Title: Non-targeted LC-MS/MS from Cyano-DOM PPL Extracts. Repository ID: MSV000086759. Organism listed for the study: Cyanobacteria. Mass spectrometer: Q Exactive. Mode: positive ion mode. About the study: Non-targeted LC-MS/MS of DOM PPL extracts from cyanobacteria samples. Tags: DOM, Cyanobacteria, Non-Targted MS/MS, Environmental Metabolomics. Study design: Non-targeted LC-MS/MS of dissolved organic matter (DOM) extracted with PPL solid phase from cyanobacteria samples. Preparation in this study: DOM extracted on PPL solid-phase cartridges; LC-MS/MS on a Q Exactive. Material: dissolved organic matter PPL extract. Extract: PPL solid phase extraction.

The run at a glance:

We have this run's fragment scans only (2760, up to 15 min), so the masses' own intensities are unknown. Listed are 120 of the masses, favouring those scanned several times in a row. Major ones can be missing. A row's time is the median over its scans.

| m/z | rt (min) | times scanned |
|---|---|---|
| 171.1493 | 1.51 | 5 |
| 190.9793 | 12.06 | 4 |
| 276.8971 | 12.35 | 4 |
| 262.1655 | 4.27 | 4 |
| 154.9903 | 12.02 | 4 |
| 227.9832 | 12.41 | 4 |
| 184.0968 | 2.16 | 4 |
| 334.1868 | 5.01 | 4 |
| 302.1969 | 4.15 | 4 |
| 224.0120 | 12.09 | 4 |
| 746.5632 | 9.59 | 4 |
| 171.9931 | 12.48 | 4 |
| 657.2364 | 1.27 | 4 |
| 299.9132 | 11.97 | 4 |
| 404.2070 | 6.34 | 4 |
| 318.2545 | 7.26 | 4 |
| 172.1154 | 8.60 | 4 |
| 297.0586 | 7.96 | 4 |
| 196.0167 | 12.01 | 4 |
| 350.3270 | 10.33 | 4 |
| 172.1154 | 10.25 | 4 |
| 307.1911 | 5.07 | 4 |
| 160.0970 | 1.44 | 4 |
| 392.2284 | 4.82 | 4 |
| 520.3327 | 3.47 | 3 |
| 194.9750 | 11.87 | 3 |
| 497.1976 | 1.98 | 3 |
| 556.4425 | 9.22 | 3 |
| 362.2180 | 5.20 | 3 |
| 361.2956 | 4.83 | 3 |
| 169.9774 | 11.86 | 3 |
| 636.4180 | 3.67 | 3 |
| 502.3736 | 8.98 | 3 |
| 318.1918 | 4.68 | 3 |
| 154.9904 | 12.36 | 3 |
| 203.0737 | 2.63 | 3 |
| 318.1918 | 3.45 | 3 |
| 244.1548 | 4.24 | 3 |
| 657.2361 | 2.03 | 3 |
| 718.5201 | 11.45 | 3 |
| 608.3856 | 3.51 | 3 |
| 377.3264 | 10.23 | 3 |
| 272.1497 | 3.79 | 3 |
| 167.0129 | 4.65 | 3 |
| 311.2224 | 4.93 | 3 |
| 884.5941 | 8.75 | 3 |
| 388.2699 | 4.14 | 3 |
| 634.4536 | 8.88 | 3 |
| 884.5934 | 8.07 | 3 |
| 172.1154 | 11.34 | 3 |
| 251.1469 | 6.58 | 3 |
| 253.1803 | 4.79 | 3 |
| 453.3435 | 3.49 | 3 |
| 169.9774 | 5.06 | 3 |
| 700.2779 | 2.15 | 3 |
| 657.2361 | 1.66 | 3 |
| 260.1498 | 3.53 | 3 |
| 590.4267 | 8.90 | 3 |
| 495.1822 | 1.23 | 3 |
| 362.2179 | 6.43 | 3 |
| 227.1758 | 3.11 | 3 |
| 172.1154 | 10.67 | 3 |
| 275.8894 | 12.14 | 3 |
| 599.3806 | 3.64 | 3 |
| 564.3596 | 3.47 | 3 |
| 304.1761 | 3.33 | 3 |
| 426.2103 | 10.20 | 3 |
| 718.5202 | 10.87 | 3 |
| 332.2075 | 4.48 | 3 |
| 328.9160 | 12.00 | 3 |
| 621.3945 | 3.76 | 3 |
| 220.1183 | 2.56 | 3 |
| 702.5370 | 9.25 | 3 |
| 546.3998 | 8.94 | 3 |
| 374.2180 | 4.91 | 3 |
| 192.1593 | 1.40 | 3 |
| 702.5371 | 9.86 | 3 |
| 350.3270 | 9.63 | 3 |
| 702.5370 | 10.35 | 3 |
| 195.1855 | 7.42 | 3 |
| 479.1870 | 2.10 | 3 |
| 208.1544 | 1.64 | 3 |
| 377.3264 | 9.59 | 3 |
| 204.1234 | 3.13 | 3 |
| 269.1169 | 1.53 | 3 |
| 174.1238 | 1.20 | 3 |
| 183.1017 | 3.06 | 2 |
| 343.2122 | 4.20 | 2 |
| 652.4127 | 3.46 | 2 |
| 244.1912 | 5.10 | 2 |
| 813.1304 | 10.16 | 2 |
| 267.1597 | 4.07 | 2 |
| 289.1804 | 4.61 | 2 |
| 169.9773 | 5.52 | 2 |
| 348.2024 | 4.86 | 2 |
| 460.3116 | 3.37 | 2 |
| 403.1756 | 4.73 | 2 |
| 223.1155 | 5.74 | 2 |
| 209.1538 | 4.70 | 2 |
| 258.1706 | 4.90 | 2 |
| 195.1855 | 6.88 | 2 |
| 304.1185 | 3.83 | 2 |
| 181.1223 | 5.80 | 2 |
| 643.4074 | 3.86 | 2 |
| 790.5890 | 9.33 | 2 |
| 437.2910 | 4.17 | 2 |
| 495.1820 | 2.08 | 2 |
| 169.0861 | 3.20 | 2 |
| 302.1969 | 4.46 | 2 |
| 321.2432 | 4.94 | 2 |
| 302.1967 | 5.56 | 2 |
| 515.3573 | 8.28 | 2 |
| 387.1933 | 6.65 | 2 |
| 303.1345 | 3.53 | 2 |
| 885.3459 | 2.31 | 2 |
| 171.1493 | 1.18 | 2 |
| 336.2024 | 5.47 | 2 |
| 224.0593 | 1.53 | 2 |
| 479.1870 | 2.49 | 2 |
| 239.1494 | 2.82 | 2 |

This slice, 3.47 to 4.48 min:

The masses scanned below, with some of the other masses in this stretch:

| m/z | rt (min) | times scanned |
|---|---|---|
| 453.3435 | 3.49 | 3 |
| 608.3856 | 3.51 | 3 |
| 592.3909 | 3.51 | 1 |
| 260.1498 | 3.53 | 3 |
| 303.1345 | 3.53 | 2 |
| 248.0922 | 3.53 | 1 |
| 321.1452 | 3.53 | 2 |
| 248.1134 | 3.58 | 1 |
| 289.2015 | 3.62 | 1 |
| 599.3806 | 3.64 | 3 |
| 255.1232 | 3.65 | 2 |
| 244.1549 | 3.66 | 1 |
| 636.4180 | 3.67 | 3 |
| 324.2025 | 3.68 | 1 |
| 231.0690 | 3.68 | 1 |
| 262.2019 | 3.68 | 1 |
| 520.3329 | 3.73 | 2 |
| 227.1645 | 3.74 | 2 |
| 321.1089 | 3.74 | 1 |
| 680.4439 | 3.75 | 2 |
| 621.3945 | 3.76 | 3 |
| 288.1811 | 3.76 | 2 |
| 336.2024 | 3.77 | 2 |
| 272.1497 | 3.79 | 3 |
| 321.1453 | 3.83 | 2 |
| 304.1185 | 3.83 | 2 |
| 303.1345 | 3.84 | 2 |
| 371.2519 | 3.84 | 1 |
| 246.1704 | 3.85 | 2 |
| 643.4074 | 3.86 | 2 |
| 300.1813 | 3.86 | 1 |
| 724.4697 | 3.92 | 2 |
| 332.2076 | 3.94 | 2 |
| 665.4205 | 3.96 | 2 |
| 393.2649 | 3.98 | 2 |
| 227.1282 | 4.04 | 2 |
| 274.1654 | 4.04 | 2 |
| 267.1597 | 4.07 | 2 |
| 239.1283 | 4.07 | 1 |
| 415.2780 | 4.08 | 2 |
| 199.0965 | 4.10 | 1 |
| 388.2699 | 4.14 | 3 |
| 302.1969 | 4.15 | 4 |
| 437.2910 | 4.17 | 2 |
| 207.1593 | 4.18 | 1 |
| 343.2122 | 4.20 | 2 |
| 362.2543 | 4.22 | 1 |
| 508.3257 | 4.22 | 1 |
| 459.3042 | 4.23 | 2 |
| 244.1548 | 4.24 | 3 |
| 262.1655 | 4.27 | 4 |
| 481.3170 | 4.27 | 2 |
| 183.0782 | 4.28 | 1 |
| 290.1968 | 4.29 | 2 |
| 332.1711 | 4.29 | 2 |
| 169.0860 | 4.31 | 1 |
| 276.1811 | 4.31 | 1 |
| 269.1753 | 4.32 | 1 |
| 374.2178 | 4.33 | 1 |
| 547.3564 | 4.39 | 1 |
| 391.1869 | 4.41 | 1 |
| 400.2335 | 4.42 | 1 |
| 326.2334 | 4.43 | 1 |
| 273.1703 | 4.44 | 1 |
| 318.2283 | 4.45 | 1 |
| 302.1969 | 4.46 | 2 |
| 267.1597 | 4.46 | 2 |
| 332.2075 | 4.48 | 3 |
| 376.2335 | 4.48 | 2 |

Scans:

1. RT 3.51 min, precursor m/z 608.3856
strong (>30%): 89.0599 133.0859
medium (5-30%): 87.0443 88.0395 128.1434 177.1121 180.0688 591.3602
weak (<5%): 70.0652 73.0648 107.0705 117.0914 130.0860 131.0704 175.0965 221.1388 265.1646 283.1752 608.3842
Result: Composition C26H58NO14+; not identified further. Likely class: Organooxygen compounds.
Peak assignments:
- 608.3842: precursor
- 591.3602: C26H55O14+
- 221.1388: C10H21O5+
- 177.1121: C8H17O4+
- 133.0859: C6H13O3+
- 131.0704: C6H11O3+
- 89.0599: C4H9O2+
- 87.0443: C4H7O2+

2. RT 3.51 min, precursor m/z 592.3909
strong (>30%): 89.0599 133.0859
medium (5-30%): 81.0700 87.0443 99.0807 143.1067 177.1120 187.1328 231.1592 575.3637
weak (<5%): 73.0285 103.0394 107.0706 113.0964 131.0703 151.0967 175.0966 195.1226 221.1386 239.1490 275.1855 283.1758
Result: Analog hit: dodecaethylene glycol | OCCOCCOCCOCCOCCOCCOCCOCCOCCOCCOCCOCCO | [M+NH4]+ | delta +28.0313 | +C2H4. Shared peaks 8, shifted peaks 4. Likely C26H54O13, observed as [M+NH4]+. Treat the relationship as a lead only.
Peak assignments:
- 575.3637: C26H55O13+
- 221.1386: C10H21O5+
- 177.1120: C8H17O4+
- 175.0966: C8H15O4+
- 133.0859: C6H13O3+
- 131.0703: C6H11O3+
- 89.0599: C4H9O2+
- 87.0443: C4H7O2+

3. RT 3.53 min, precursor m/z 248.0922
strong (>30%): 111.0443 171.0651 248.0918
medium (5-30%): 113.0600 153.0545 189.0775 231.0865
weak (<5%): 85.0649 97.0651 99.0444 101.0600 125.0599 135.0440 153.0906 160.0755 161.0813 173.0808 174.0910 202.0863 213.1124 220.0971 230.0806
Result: Level 4: C13H13NO4 | [M+H]+.
Peak assignments:
- 248.0918: precursor
- 202.0863: C12H12NO2+
- 189.0775: C11H11NO2+•
- 171.0651: C8H11O4+
- 153.0545: C8H9O3+
- 135.0440: C8H7O2+
- 125.0599: C7H9O2+
- 113.0600: C6H9O2+
- 111.0443: C6H7O2+
- 99.0444: C5H7O2+
- 85.0649: C5H9O+

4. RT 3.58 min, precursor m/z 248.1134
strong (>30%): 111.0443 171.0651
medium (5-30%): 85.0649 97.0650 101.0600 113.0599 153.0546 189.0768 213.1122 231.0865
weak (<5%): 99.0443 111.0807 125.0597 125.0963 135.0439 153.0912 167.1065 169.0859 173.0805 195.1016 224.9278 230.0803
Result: Likely formula C10H14O6 ([M+NH4]+, ion C10H18NO6+).
Peak assignments:
- 231.0865: C10H15O6+
- 189.0768: C8H13O5+
- 173.0805: C8H13O4+
- 171.0651: C8H11O4+
- 153.0546: C8H9O3+
- 135.0439: C8H7O2+
- 125.0597: C7H9O2+
- 113.0599: C6H9O2+
- 111.0443: C6H7O2+
- 101.0600: C5H9O2+
- 97.0650: C6H9O+
- 85.0649: C5H9O+

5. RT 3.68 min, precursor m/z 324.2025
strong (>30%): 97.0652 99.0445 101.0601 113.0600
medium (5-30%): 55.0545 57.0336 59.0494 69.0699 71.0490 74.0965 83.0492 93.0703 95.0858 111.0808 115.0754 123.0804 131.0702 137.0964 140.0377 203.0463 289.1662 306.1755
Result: Composition C14H30NO7+; not identified further.
Peak assignments:
- 289.1662: C14H25O6+
- 137.0964: C9H13O+
- 131.0702: C6H11O3+
- 123.0804: C8H11O+
- 115.0754: C6H11O2+
- 113.0600: C6H9O2+
- 111.0808: C7H11O+
- 101.0601: C5H9O2+
- 99.0445: C5H7O2+
- 97.0652: C6H9O+
- 95.0858: C7H11+
- 93.0703: C7H9+
- 83.0492: C5H7O+
- 71.0490: C4H7O+
- 69.0699: C5H9+
- 59.0494: C3H7O+
- 57.0336: C3H5O+
- 55.0545: C4H7+

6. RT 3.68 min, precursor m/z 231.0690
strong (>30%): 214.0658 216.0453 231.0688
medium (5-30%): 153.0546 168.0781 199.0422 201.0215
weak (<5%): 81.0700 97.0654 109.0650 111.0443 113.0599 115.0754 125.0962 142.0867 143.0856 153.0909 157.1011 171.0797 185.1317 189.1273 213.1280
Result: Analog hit: Tolmesoxide | COc1cc(C)c([S+](C)[O-])cc1OC | [M+H]+ | delta +15.9949 | +O. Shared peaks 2, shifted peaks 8. Formula C10H14O4S, [M+H]+. The link is tentative.
Peak assignments:
- 231.0688: precursor
- 216.0453: C9H12O4S+•
- 214.0658: C10H14O3S+•
- 201.0215: C8H9O4S+
- 199.0422: C9H11O3S+
- 168.0781: C9H12O3+•
- 153.0546: C8H9O3+
- 109.0650: C7H9O+
- 97.0654: C6H9O+
- 81.0700: C6H9+

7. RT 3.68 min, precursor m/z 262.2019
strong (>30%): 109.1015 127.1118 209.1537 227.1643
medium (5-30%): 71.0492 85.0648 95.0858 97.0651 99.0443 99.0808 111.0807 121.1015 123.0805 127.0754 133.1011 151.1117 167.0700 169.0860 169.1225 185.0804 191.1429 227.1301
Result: Likely formula C13H24O4 ([M+NH4]+, ion C13H28NO4+).
Ranked candidates for C13H24O4 [M+NH4]+:
- 11% CC(=O)CCC(O)C1(C)CCC(C(C)(C)O)O1
- 89% not listed
Peak assignments:
- 227.1643: C13H23O3+
- 209.1537: C13H21O2+
- 191.1429: C13H19O+
- 169.1225: C10H17O2+
- 151.1117: C10H15O+
- 133.1011: C10H13+
- 127.1118: C8H15O+
- 127.0754: C7H11O2+
- 123.0805: C8H11O+
- 121.1015: C9H13+
- 111.0807: C7H11O+
- 109.1015: C8H13+
- 99.0808: C6H11O+
- 99.0443: C5H7O2+
- 97.0651: C6H9O+
- 95.0858: C7H11+
- 85.0648: C5H9O+
- 71.0492: C4H7O+

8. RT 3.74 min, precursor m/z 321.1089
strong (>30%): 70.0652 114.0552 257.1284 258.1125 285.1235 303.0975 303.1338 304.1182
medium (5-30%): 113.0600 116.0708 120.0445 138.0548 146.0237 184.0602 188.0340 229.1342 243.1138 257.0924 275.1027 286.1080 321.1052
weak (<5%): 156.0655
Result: Likely formula C15H16N2O6 ([M+H]+, ion C15H17N2O6+). Likely class: Carboxylic acids and derivatives.
Ranked candidates for C15H16N2O6 [M+H]+:
- 21% O=C(CC(=O)N1CCCC1C(=O)O)Nc1ccccc1C(=O)O (in silico)
- 79% not listed
Peak assignments:
- 321.1052: precursor
- 303.0975: C15H15N2O5+
- 275.1027: C14H15N2O4+
- 257.0924: C14H13N2O3+
- 243.1138: C14H15N2O2+
- 188.0340: C10H6NO3+
- 184.0602: C8H10NO4+
- 156.0655: C7H10NO3+
- 138.0548: C7H8NO2+
- 120.0445: C7H6NO+
- 116.0708: C5H10NO2+
- 114.0552: C5H8NO2+
- 113.0600: C6H9O2+
- 70.0652: C4H8N+

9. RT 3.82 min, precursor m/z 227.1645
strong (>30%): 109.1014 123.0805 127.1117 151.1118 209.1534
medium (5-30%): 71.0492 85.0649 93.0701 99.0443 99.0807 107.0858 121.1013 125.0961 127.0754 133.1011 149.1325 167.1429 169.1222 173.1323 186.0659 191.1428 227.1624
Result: Comes out with scan 7, and the two masses fit one molecule, C13H24O4, as [M+NH4]+ there and [M+H-H2O]+ here. So this ion is probably C13H23O3+.
Peak assignments:
- 227.1624: precursor
- 209.1534: C13H21O2+
- 191.1428: C13H19O+
- 173.1323: C13H17+
- 169.1222: C10H17O2+
- 167.1429: C11H19O+
- 151.1118: C10H15O+
- 149.1325: C11H17+
- 133.1011: C10H13+
- 127.1117: C8H15O+
- 127.0754: C7H11O2+
- 123.0805: C8H11O+
- 121.1013: C9H13+
- 109.1014: C8H13+
- 107.0858: C8H11+
- 99.0443: C5H7O2+
- 93.0701: C7H9+
- 85.0649: C5H9O+
- 71.0492: C4H7O+

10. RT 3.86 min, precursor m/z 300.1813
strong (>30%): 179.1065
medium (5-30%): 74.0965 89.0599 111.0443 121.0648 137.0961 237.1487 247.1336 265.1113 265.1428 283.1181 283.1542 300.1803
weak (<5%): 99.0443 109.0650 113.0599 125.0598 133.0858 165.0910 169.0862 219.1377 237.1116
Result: Likely formula C15H22O5 ([M+NH4]+, ion C15H26NO5+).
Peak assignments:
- 300.1803: precursor
- 283.1542: C15H23O5+
- 265.1428: C15H21O4+
- 247.1336: C15H19O3+
- 237.1487: C14H21O3+
- 179.1065: C11H15O2+
- 165.0910: C10H13O2+
- 137.0961: C9H13O+
- 133.0858: C6H13O3+
- 121.0648: C8H9O+
- 111.0443: C6H7O2+
- 89.0599: C4H9O2+

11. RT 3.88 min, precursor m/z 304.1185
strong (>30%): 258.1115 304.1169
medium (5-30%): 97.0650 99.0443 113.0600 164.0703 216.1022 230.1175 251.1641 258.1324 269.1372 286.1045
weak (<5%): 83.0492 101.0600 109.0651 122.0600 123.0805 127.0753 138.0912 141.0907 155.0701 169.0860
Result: Composition C16H18NO5+; not identified further.
Peak assignments:
- 304.1169: precursor
- 258.1115: C15H16NO3+
- 230.1175: C14H16NO2+
- 216.1022: C13H14NO2+
- 169.0860: C9H13O3+
- 164.0703: C9H10NO2+
- 155.0701: C8H11O3+
- 141.0907: C8H13O2+
- 123.0805: C8H11O+
- 122.0600: C7H8NO+
- 113.0600: C6H9O2+
- 99.0443: C5H7O2+
- 97.0650: C6H9O+
- 83.0492: C5H7O+

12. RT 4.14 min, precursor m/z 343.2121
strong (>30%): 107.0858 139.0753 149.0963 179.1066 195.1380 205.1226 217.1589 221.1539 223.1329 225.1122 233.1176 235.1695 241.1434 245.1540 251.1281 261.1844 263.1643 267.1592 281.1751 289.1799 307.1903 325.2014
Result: Composition C18H31O6+; not identified further.
Peak assignments:
- 325.2014: C18H29O5+
- 307.1903: C18H27O4+
- 289.1799: C18H25O3+
- 281.1751: C16H25O4+
- 267.1592: C15H23O4+
- 263.1643: C16H23O3+
- 261.1844: C17H25O2+
- 245.1540: C16H21O2+
- 241.1434: C13H21O4+
- 235.1695: C15H23O2+
- 225.1122: C12H17O4+
- 223.1329: C13H19O3+
- 221.1539: C14H21O2+
- 217.1589: C15H21O+
- 195.1380: C12H19O2+
- 179.1066: C11H15O2+
- 149.0963: C10H13O+
- 139.0753: C8H11O2+
- 107.0858: C8H11+

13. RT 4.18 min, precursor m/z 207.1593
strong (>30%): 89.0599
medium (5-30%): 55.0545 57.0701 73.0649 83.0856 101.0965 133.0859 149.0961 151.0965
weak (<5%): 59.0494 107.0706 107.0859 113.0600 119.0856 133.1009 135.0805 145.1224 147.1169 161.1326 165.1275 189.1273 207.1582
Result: Composition C10H23O4+; not identified further. Likely class: Organooxygen compounds.
Peak assignments:
- 207.1582: precursor
- 151.0965: C6H15O4+
- 145.1224: C8H17O2+
- 133.0859: C6H13O3+
- 101.0965: C6H13O+
- 89.0599: C4H9O2+
- 83.0856: C6H11+
- 73.0649: C4H9O+
- 57.0701: C4H9+
- 55.0545: C4H7+

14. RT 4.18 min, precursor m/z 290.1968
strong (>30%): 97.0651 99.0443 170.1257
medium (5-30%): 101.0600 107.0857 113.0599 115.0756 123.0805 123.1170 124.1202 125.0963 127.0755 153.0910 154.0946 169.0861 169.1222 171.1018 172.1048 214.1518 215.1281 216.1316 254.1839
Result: Likely formula C14H24O5 ([M+NH4]+, ion C14H28NO5+).
Peak assignments:
- 215.1281: C11H19O4+
- 171.1018: C9H15O3+
- 169.1222: C10H17O2+
- 153.0910: C9H13O2+
- 127.0755: C7H11O2+
- 125.0963: C8H13O+
- 123.1170: C9H15+
- 123.0805: C8H11O+
- 115.0756: C6H11O2+
- 113.0599: C6H9O2+
- 107.0857: C8H11+
- 101.0600: C5H9O2+
- 99.0443: C5H7O2+
- 97.0651: C6H9O+

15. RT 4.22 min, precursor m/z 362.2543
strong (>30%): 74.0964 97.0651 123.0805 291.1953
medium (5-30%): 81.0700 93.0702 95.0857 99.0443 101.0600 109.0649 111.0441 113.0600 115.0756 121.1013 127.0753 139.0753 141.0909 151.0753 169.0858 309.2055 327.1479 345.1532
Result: Composition C18H36NO6+; not identified further.
Peak assignments:
- 309.2055: C18H29O4+
- 291.1953: C18H27O3+
- 169.0858: C9H13O3+
- 151.0753: C9H11O2+
- 141.0909: C8H13O2+
- 139.0753: C8H11O2+
- 127.0753: C7H11O2+
- 123.0805: C8H11O+
- 121.1013: C9H13+
- 115.0756: C6H11O2+
- 113.0600: C6H9O2+
- 111.0441: C6H7O2+
- 109.0649: C7H9O+
- 101.0600: C5H9O2+
- 99.0443: C5H7O2+
- 97.0651: C6H9O+
- 95.0857: C7H11+
- 93.0702: C7H9+
- 81.0700: C6H9+

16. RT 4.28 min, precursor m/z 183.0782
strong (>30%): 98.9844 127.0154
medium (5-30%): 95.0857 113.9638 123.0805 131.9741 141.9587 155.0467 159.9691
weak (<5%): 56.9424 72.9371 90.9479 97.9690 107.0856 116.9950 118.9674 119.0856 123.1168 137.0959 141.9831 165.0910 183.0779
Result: C6H15O4P, seen as [M+H]+; assigned to Triethyl phosphate, CCOP(=O)(OCC)OCC. Likely class: Organic phosphoric acids and derivatives.
Ranked candidates for C6H15O4P [M+H]+:
- 95% Triethyl phosphate, CCOP(=O)(OCC)OCC
- 5% not listed
Peak assignments:
- 183.0779: precursor
- 155.0467: C4H12O4P+
- 127.0154: C2H8O4P+
- 98.9844: H4O4P+

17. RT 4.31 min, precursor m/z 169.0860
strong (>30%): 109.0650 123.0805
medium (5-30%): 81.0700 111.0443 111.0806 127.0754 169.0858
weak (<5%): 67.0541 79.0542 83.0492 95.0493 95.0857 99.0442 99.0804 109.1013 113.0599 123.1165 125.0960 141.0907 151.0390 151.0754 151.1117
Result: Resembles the [M+H]+ spectrum of FA 9:2 (m/z 155.1067); the precursor differs by +O -H2. (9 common, 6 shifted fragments) Formula C9H12O3, [M+H]+. The scaffold is a hypothesis.
Peak assignments:
- 169.0858: precursor
- 151.0754: C9H11O2+
- 123.0805: C8H11O+
- 113.0599: C6H9O2+
- 111.0806: C7H11O+
- 111.0443: C6H7O2+
- 109.0650: C7H9O+
- 99.0804: C6H11O+
- 99.0442: C5H7O2+
- 95.0857: C7H11+
- 95.0493: C6H7O+
- 83.0492: C5H7O+
- 81.0700: C6H9+
- 79.0542: C6H7+
- 67.0541: C5H7+

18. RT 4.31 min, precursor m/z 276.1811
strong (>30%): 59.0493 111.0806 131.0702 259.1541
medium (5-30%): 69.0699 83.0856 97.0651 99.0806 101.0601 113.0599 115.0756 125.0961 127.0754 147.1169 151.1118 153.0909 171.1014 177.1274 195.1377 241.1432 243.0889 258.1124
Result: Likely formula C13H22O5 ([M+NH4]+, ion C13H26NO5+).
Peak assignments:
- 259.1541: C13H23O5+
- 241.1432: C13H21O4+
- 195.1377: C12H19O2+
- 177.1274: C12H17O+
- 171.1014: C9H15O3+
- 151.1118: C10H15O+
- 147.1169: C11H15+
- 131.0702: C6H11O3+
- 127.0754: C7H11O2+
- 125.0961: C8H13O+
- 115.0756: C6H11O2+
- 113.0599: C6H9O2+
- 111.0806: C7H11O+
- 101.0601: C5H9O2+
- 99.0806: C6H11O+
- 97.0651: C6H9O+
- 83.0856: C6H11+
- 69.0699: C5H9+
- 59.0493: C3H7O+

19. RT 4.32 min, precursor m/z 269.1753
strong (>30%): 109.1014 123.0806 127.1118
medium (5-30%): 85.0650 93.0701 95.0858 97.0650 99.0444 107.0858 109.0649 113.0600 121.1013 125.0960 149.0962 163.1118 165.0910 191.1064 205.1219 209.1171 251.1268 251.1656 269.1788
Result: Composition C15H25O4+; not identified further.
Peak assignments:
- 251.1656: C15H23O3+
- 209.1171: C12H17O3+
- 205.1219: C13H17O2+
- 191.1064: C12H15O2+
- 165.0910: C10H13O2+
- 163.1118: C11H15O+
- 149.0962: C10H13O+
- 127.1118: C8H15O+
- 125.0960: C8H13O+
- 123.0806: C8H11O+
- 121.1013: C9H13+
- 113.0600: C6H9O2+
- 109.1014: C8H13+
- 109.0649: C7H9O+
- 107.0858: C8H11+
- 99.0444: C5H7O2+
- 97.0650: C6H9O+
- 95.0858: C7H11+
- 93.0701: C7H9+
- 85.0650: C5H9O+

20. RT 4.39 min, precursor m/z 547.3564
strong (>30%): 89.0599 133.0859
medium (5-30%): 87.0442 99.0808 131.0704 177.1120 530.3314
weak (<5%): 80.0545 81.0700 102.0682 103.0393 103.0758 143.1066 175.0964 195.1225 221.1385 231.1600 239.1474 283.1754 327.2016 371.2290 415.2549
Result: Low-mass fragments fit 89.0599 C4H9O2+, 87.0442 C4H7O2+. Possible markers: 89.0599 (polyethylene glycol unit). Candidate ion formulas, none certain: C27H51N2O9+ 0.19.

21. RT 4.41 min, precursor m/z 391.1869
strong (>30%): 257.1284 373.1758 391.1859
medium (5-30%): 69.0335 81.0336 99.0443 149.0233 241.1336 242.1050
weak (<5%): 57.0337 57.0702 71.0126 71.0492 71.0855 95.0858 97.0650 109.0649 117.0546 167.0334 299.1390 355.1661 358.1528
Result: Likely formula C20H26N2O6 ([M+H]+, ion C20H27N2O6+).
Peak assignments:
- 391.1859: precursor
- 373.1758: C20H25N2O5+
- 257.1284: C15H17N2O2+
- 242.1050: C14H14N2O2+•
- 241.1336: C15H17N2O+
- 149.0233: C8H5O3+
- 99.0443: C5H7O2+
- 81.0336: C5H5O+
- 69.0335: C4H5O+

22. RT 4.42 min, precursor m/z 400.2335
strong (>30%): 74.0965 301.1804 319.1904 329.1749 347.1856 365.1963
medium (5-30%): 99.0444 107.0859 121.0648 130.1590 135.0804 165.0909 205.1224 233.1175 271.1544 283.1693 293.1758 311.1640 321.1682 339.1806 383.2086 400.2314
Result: Composition C20H34NO7+; not identified further.
Peak assignments:
- 400.2314: precursor
- 383.2086: C20H31O7+
- 365.1963: C20H29O6+
- 347.1856: C20H27O5+
- 339.1806: C18H27O6+
- 329.1749: C20H25O4+
- 321.1682: C18H25O5+
- 319.1904: C19H27O4+
- 311.1640: C20H23O3+
- 301.1804: C19H25O3+
- 293.1758: C17H25O4+
- 283.1693: C19H23O2+
- 271.1544: C14H23O5+
- 205.1224: C13H17O2+
- 165.0909: C10H13O2+
- 135.0804: C9H11O+
- 121.0648: C8H9O+
- 107.0859: C8H11+
- 99.0444: C5H7O2+

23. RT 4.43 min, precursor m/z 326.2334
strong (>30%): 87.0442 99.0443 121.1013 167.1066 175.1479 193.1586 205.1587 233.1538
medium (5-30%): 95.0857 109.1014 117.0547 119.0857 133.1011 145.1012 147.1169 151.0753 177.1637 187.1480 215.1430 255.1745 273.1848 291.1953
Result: Likely formula C18H28O4 ([M+NH4]+, ion C18H32NO4+).
Peak assignments:
- 291.1953: C18H27O3+
- 273.1848: C18H25O2+
- 255.1745: C18H23O+
- 233.1538: C15H21O2+
- 215.1430: C15H19O+
- 205.1587: C14H21O+
- 193.1586: C13H21O+
- 177.1637: C13H21+
- 175.1479: C13H19+
- 167.1066: C10H15O2+
- 151.0753: C9H11O2+
- 147.1169: C11H15+
- 145.1012: C11H13+
- 133.1011: C10H13+
- 121.1013: C9H13+
- 119.0857: C9H11+
- 117.0547: C5H9O3+
- 109.1014: C8H13+
- 99.0443: C5H7O2+
- 95.0857: C7H11+
- 87.0442: C4H7O2+

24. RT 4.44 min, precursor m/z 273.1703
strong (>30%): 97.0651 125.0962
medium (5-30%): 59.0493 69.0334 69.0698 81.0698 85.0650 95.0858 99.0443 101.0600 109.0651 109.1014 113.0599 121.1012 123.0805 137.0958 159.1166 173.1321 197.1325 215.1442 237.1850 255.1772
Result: Likely formula C14H24O5 ([M+H]+, ion C14H25O5+). A better scan would help confirm this.
Peak assignments:
- 173.1321: C13H17+
- 159.1166: C12H15+
- 137.0958: C9H13O+
- 125.0962: C8H13O+
- 123.0805: C8H11O+
- 121.1012: C9H13+
- 113.0599: C6H9O2+
- 109.1014: C8H13+
- 109.0651: C7H9O+
- 101.0600: C5H9O2+
- 99.0443: C5H7O2+
- 97.0651: C6H9O+
- 95.0858: C7H11+
- 85.0650: C5H9O+
- 81.0698: C6H9+
- 69.0698: C5H9+
- 69.0334: C4H5O+
- 59.0493: C3H7O+

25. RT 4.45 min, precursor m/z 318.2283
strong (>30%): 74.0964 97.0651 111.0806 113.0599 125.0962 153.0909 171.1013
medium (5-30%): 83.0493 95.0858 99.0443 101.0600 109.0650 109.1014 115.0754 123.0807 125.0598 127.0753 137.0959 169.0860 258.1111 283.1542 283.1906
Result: Mass differences fit H2O + NH3 to 283.1906. Candidate ion formulas, none certain: C16H32NO5+ 0.55. Assuming C16H32NO5+: fragment formulas: 283.1906 C16H27O4+, 171.1013 C9H15O3+, 169.0860 C9H13O3+, 153.0909 C9H13O2+, 137.0959 C9H13O+, 127.0753 C7H11O2+, 125.0962 C8H13O+, 125.0598 C7H9O2+, 123.0807 C8H11O+, 115.0754 C6H11O2+, 113.0599 C6H9O2+, 111.0806 C7H11O+, 109.1014 C8H13+, 109.0650 C7H9O+, 101.0600 C5H9O2+, 99.0443 C5H7O2+, 97.0651 C6H9O+, 95.0858 C7H11+, 83.0493 C5H7O+, 74.0964 C4H12N+.

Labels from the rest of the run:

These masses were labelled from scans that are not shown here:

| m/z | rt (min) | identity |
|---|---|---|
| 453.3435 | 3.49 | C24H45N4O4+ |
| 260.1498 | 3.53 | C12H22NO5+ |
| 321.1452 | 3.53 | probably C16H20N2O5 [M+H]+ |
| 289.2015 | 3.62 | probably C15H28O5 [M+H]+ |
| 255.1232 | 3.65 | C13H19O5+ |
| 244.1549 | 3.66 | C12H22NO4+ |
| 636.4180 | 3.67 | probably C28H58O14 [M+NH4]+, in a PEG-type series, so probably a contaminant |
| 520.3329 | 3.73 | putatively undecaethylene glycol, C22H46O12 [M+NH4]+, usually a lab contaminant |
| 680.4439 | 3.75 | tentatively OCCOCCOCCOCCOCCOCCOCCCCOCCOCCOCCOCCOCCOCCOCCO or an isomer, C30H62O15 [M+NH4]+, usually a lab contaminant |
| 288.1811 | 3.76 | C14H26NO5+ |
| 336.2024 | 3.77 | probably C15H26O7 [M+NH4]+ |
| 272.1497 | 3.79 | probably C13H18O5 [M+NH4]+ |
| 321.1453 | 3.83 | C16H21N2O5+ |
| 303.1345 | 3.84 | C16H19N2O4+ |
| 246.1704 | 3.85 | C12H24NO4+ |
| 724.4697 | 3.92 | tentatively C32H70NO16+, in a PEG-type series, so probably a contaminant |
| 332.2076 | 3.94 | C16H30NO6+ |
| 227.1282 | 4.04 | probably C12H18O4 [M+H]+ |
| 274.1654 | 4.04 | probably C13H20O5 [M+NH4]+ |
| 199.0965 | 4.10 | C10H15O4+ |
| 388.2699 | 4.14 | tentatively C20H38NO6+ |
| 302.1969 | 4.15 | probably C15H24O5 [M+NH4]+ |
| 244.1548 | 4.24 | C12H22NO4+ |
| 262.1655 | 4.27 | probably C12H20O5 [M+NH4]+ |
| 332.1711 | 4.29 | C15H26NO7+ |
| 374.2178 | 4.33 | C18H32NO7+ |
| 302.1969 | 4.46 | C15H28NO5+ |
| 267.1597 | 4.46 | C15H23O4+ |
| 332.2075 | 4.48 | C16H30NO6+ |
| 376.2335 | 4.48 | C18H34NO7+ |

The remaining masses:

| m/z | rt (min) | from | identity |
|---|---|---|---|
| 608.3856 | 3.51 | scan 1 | C26H58NO14+, in a PEG-type series, so probably a contaminant |
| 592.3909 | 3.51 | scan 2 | probably C26H54O13 [M+NH4]+, in a PEG-type series, so probably a contaminant |
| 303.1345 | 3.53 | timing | probably [M+H-H2O]+ of the molecule that gives 321.1452 (C16H20N2O5) |
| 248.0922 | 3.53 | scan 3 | probably C13H13NO4 [M+H]+ |
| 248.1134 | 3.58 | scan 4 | probably C10H14O6 [M+NH4]+ |
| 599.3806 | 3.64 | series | likely a PEG-type polymer or detergent, in a series with steps of C2H4O |
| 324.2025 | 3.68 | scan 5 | C14H30NO7+ |
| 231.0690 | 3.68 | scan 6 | probably C10H14O4S [M+H]+ |
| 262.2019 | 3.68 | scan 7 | probably C13H24O4 [M+NH4]+ |
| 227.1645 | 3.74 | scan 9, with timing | probably [M+H-H2O]+ of the molecule that gives 262.2019 (C13H24O4) |
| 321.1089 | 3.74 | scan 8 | probably C15H16N2O6 [M+H]+ |
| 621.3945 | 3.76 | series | likely a PEG-type polymer or detergent, in a series with steps of C2H4O |
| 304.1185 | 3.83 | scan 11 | C16H18NO5+ |
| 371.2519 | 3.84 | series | likely a PEG-type polymer or detergent, in a series with steps of C2H4O |
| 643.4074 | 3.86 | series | likely a PEG-type polymer or detergent, in a series with steps of C2H4O |
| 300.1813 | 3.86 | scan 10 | probably C15H22O5 [M+NH4]+ |
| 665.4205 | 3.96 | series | likely a PEG-type polymer or detergent, in a series with steps of C2H4O |
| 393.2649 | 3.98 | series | likely a PEG-type polymer or detergent, in a series with steps of C2H4O |
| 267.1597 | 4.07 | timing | probably [M+H-H2O]+ of the molecule that gives 302.1969 (C15H24O5) |
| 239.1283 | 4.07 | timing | probably [M+H-H2O]+ of the molecule that gives 274.1654 (C13H20O5) |
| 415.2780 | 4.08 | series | likely a PEG-type polymer or detergent, in a series with steps of C2H4O |
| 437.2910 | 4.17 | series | likely a PEG-type polymer or detergent, in a series with steps of C2H4O |
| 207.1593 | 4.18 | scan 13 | C10H23O4+ |
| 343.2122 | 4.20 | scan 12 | C18H31O6+ |
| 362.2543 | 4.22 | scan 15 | C18H36NO6+ |
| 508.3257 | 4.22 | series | likely a PEG-type polymer or detergent, in a series with steps of C2H4O |
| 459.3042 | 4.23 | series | likely a PEG-type polymer or detergent, in a series with steps of C2H4O |
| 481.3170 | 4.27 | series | likely a PEG-type polymer or detergent, in a series with steps of C2H4O |
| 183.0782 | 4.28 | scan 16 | Triethyl phosphate, C6H15O4P [M+H]+, usually a lab contaminant |
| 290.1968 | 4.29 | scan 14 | probably C14H24O5 [M+NH4]+ |
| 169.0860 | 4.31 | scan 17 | probably C9H12O3 [M+H]+ |
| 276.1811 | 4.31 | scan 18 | probably C13H22O5 [M+NH4]+ |
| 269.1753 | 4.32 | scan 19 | C15H25O4+ |
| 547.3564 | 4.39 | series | likely a PEG-type polymer or detergent, in a series with steps of C2H4O |
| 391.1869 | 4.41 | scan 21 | probably C20H26N2O6 [M+H]+ |
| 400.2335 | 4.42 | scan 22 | C20H34NO7+ |
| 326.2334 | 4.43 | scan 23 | probably C18H28O4 [M+NH4]+ |
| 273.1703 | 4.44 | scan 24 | probably C14H24O5 [M+H]+ |
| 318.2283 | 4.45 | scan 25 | unknown |

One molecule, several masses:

- At 3.53 min, 2 masses probably come from one molecule, C16H20N2O5: 321.1452 [M+H]+ and 303.1345 [M+H-H2O]+.
- At 3.68 min, 2 masses probably come from one molecule, C13H24O4: 262.2019 [M+NH4]+ and 227.1645 [M+H-H2O]+.
- At 4.04 min, 2 masses probably come from one molecule, C13H20O5: 274.1654 [M+NH4]+ and 239.1283 [M+H-H2O]+.
- At 4.15 min, 2 masses probably come from one molecule, C15H24O5: 302.1969 [M+NH4]+ and 267.1597 [M+H-H2O]+.